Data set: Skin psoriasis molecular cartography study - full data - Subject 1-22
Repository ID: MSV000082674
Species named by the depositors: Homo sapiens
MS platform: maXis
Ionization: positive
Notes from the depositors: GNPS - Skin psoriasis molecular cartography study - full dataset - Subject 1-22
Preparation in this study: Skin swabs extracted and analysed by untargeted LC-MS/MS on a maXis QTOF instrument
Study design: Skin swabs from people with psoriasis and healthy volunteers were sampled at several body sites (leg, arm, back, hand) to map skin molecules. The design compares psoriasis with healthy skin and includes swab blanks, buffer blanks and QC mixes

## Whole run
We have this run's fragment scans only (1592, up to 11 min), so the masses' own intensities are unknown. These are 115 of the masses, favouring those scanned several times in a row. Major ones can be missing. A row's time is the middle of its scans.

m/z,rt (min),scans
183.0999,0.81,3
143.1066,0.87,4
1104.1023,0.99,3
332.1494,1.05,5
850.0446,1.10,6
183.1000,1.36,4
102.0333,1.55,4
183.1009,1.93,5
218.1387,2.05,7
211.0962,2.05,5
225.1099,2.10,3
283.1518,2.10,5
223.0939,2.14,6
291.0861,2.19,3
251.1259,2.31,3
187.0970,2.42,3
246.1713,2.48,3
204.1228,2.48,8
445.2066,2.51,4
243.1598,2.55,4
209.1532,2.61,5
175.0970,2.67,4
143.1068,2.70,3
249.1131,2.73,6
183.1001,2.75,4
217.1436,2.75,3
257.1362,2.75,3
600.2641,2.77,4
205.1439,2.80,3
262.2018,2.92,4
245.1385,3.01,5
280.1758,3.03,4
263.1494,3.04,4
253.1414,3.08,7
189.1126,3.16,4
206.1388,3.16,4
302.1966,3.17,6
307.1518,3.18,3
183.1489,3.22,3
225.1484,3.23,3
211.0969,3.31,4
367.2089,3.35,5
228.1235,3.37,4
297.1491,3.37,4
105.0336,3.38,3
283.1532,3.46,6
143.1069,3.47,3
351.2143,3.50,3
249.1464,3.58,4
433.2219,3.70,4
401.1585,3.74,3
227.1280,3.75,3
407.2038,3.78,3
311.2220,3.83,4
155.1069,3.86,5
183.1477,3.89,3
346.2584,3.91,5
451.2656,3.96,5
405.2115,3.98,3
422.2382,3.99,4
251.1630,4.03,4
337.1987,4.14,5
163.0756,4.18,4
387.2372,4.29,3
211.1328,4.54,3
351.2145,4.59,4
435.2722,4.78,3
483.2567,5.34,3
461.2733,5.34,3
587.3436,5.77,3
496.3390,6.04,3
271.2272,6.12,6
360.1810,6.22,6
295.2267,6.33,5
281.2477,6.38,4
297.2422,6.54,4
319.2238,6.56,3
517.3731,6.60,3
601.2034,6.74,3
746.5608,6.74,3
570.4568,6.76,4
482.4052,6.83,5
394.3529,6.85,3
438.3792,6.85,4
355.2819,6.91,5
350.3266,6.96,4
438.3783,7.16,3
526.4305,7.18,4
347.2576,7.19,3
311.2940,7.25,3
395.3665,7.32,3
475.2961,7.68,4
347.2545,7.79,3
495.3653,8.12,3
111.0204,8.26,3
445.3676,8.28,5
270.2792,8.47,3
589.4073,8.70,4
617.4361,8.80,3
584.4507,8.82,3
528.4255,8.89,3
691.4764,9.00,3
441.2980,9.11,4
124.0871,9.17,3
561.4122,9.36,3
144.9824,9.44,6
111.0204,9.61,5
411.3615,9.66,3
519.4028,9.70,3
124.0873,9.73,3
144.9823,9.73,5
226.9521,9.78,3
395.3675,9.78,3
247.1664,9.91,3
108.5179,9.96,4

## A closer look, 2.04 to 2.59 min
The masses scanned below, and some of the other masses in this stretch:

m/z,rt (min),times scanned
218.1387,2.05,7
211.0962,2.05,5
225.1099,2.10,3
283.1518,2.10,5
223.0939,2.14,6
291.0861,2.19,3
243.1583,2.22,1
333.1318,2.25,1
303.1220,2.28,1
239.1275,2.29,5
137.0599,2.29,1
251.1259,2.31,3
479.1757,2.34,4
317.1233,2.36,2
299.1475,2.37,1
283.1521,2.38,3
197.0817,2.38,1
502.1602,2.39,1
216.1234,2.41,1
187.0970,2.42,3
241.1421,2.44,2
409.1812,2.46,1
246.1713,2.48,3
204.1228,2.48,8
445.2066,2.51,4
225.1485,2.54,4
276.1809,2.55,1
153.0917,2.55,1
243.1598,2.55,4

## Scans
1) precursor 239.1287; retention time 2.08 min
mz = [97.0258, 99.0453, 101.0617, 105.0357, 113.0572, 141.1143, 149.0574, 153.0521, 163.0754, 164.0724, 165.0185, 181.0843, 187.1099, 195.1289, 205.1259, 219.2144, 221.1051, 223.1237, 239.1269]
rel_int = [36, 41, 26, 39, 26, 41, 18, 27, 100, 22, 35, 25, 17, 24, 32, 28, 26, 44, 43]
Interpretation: Tentative composition C13H19O4+. A better scan would help confirm this. Much of the strong signal is not assigned to this ion.

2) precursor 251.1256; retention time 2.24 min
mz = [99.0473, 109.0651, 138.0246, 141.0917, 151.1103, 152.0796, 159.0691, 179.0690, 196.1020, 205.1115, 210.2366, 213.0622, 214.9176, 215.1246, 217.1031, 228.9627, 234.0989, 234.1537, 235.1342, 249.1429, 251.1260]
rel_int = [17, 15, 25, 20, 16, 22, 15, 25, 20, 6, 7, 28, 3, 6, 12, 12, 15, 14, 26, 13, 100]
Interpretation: Tentative composition C12H20NaO4+. This ion alone may not settle the call.

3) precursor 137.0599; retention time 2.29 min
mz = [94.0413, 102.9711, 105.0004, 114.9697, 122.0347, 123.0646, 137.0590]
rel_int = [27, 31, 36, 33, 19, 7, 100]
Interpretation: Tentative composition C8H9O2+. A better scan would help confirm this.

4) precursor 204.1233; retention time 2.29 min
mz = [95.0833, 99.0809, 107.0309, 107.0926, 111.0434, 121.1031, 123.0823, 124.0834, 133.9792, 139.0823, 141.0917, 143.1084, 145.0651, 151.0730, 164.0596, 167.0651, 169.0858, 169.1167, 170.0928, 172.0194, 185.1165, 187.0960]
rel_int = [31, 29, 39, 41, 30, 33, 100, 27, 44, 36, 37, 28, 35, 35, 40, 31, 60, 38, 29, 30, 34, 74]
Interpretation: The ion is C9H18NO4+. Much of the strong signal is not assigned to this ion.

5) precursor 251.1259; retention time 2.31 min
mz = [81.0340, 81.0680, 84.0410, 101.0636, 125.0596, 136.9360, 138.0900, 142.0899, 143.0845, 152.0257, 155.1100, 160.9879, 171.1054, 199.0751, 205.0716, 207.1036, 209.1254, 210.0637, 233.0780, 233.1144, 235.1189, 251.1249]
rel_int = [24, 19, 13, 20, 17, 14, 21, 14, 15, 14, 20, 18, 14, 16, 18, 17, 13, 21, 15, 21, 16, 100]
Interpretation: Tentative composition C12H20NaO4+. A better scan would help confirm this.

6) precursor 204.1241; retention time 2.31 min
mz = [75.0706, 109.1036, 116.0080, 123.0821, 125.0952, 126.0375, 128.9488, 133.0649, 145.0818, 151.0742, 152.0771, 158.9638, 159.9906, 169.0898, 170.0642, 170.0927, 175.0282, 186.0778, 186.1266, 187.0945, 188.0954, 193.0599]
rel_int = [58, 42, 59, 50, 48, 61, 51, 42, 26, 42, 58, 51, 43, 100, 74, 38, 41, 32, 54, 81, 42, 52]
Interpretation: The ion is C9H18NO4+. A better scan would help confirm this. Much of the strong signal is not assigned to this ion.

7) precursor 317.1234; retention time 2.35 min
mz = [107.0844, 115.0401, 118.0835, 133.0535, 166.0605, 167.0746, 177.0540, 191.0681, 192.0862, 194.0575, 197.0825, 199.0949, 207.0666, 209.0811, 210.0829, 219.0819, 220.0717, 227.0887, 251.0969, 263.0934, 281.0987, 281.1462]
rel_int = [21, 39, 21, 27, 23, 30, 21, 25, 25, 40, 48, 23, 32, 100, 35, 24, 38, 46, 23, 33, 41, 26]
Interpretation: Tentative composition C14H21O8+. A better scan would help confirm this.

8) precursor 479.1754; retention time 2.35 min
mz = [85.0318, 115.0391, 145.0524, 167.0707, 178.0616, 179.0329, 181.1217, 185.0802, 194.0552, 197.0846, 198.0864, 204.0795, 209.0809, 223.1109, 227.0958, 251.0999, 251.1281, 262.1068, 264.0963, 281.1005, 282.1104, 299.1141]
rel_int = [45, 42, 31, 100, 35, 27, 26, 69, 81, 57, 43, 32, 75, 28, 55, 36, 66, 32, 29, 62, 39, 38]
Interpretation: [M+H]+ of C20H30O13; probably Kelampayoside A, COc1cc(OC2OC(COC3OCC(O)(CO)C3O)C(O)C(O)C2O)cc(OC)c1OC or a near isomer.
Fragment ions: m/z 299.1141 C14H19O7+ loss of C6H12O6 | m/z 282.1104 C14H18O6+• | m/z 281.1005 C14H17O6+ loss of C6H14O7 | m/z 251.1281 C14H19O4+ | m/z 223.1109 C16H15O+ | m/z 209.0809 C11H13O4+ | m/z 204.0795 C12H12O3+• | m/z 185.0802 C9H13O4+ | m/z 181.1217 C11H17O2+ | m/z 179.0329 C9H7O4+ | m/z 178.0616 C10H10O3+• | m/z 167.0707 C9H11O3+ | m/z 115.0391 C5H7O3+

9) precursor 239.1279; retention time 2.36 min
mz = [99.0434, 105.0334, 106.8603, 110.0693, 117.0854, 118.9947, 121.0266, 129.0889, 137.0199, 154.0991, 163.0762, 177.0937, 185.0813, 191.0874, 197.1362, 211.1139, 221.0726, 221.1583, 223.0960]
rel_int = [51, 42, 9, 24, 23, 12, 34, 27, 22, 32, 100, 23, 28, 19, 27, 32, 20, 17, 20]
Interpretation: Tentative composition C13H19O4+. A better scan would help confirm this.

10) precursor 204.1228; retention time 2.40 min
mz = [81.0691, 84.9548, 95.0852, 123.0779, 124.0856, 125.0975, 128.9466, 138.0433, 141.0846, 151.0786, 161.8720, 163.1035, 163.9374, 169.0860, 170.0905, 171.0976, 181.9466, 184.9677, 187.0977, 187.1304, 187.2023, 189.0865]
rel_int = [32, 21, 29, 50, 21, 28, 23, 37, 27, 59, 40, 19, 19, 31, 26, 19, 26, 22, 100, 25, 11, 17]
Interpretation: The ion is C9H18NO4+. Much of the strong signal is not assigned to this ion.

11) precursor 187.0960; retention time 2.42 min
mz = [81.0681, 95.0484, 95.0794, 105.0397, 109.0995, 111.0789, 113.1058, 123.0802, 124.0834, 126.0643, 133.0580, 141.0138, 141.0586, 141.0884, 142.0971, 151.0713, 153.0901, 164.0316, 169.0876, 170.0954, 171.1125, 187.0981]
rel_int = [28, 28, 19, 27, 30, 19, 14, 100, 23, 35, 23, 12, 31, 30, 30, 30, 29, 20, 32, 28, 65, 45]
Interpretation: The ion is C9H15O4+. A better scan would help confirm this.

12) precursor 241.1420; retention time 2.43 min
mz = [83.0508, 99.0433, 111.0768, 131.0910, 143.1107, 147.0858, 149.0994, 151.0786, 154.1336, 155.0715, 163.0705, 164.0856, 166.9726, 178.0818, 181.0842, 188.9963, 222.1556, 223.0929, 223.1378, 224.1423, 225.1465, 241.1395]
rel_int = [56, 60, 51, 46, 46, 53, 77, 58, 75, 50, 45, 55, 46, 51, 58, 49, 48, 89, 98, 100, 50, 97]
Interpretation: Tentative composition C11H22NaO4+. A better scan would help confirm this. Much of the strong signal is not assigned to this ion.

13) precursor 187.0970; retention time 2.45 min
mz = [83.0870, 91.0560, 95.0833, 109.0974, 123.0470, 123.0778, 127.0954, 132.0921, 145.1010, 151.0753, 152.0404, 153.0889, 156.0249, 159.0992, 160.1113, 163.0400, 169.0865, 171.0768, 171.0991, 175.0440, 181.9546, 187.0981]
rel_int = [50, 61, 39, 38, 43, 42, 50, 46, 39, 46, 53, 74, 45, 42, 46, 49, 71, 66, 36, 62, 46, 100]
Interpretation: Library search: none. Formula: undetermined. Precursor loses H2O to 169.0865, 2 H2O to 151.0753. Low-mass fragments fit 145.1010 C11H13+.

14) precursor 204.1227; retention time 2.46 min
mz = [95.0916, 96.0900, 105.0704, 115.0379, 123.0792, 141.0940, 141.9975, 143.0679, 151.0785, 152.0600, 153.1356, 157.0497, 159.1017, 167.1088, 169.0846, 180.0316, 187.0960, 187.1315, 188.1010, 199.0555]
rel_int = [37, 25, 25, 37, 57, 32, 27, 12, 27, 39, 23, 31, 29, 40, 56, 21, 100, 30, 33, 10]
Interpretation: The ion is C9H18NO4+. Much of the strong signal is not assigned to this ion.

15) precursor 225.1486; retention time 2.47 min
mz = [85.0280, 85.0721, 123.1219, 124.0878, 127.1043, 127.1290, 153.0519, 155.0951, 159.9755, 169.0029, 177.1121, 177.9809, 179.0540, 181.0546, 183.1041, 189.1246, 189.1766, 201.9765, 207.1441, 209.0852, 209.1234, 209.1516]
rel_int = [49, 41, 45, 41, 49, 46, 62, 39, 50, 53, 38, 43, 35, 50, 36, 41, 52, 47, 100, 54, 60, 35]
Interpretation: The ion is C13H21O3+. A better scan would help confirm this. Much of the strong signal is not assigned to this ion.

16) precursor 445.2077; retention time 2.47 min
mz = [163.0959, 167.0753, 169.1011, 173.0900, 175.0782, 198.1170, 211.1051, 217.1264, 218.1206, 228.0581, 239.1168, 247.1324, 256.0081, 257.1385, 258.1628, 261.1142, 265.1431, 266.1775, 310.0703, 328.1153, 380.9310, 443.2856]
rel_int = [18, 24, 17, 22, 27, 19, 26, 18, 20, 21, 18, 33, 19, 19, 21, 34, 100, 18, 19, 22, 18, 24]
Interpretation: Tentative composition C21H33O10+. A better scan would help confirm this. Much of the strong signal is not assigned to this ion.

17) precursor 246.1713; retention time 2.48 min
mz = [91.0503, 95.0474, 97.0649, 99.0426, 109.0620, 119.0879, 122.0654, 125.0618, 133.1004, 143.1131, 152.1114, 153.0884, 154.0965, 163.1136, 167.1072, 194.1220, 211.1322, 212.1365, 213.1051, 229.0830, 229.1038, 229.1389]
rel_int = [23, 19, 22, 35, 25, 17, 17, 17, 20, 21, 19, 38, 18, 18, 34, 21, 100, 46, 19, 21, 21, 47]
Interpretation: Tentative composition C12H24NO4+. A better scan would help confirm this. Much of the strong signal is not assigned to this ion.

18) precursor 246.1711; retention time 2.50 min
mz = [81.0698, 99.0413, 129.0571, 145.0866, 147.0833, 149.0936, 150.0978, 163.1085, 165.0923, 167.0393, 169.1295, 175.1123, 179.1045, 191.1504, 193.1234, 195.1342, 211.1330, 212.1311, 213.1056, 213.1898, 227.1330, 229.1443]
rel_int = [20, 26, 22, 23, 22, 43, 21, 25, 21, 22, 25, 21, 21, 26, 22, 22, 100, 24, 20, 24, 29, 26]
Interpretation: Tentative composition C12H24NO4+. Much of the strong signal is not assigned to this ion.

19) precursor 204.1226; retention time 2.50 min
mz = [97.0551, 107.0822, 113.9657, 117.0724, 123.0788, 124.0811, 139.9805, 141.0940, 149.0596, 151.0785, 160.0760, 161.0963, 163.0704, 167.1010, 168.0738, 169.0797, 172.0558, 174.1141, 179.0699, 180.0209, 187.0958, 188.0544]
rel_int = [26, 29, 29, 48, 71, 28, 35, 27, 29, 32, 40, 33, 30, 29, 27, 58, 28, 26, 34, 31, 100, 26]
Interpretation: Tentative composition C9H18NO4+. Much of the strong signal is not assigned to this ion.

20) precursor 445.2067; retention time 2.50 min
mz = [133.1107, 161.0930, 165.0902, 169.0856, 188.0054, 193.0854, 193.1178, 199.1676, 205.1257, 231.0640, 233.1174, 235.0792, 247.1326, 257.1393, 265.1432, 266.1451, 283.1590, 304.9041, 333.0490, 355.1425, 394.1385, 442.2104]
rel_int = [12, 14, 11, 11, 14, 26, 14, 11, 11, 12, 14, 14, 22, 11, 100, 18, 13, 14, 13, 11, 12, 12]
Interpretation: Tentative composition C21H33O10+.
Fragment ions: m/z 265.1432 C15H21O4+ loss of C6H12O6 | m/z 257.1393 C13H21O5+ loss of C8H12O5 | m/z 247.1326 C15H19O3+ loss of C6H14O7 | m/z 235.0792 C9H15O7+ | m/z 233.1174 C14H17O3+ | m/z 231.0640 C13H11O4+ | m/z 199.1676 C12H23O2+ | m/z 193.0854 C11H13O3+ | m/z 169.0856 C9H13O3+ | m/z 165.0902 C10H13O2+

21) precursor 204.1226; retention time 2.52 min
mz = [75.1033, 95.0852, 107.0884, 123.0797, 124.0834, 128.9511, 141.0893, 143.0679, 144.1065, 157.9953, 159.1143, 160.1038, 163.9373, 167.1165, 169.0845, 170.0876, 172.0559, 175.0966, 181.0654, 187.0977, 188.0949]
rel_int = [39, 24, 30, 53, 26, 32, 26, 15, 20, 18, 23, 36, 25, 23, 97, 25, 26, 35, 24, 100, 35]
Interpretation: The ion is C9H18NO4+. Much of the strong signal is not assigned to this ion.

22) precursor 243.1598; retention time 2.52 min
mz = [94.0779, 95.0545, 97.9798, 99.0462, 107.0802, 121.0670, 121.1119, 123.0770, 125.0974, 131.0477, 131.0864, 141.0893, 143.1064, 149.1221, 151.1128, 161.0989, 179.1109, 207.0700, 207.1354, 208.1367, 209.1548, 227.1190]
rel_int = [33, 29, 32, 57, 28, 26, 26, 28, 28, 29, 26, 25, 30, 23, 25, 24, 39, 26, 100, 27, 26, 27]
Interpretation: The ion is C13H23O4+. A better scan would help confirm this. Much of the strong signal is not assigned to this ion.

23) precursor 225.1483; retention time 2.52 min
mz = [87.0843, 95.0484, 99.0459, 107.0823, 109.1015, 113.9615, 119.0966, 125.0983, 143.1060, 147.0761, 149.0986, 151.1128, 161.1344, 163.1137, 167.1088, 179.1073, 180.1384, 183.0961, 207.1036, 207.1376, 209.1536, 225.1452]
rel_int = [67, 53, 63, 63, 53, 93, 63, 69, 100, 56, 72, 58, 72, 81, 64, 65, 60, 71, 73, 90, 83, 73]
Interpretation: The ion is C13H21O3+. Much of the strong signal is not assigned to this ion.

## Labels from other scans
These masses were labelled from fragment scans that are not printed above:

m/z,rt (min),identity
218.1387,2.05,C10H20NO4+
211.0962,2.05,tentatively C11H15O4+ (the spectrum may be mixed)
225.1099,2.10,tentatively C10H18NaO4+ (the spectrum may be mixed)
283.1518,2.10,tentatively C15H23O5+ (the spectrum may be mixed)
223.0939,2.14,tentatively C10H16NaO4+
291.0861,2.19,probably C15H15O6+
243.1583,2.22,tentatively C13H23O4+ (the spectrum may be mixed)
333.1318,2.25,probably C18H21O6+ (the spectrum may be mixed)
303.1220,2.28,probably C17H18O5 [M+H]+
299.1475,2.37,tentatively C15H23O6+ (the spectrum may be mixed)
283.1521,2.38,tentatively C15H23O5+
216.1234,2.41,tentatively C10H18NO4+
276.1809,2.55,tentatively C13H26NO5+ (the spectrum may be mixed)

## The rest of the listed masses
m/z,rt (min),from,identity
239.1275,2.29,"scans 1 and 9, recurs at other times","tentatively C13H19O4+ (the spectrum may be mixed) (perhaps background, or a peak's tail)"
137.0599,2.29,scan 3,tentatively C8H9O2+
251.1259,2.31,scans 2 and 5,tentatively C12H20NaO4+
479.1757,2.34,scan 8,"likely Kelampayoside A or an isomer, C20H30O13 [M+H]+"
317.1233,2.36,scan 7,tentatively C14H21O8+
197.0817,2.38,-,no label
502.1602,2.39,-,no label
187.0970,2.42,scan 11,probably C9H15O4+
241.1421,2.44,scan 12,tentatively C11H22NaO4+ (the spectrum may be mixed)
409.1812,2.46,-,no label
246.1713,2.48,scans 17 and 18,tentatively C12H24NO4+ (the spectrum may be mixed)
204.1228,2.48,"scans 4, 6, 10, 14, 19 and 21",probably C9H18NO4+ (the spectrum may be mixed)
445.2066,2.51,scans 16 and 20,tentatively C21H33O10+ (the spectrum may be mixed)
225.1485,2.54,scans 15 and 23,probably C13H21O3+ (the spectrum may be mixed)
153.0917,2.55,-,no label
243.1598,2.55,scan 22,probably C13H23O4+ (the spectrum may be mixed)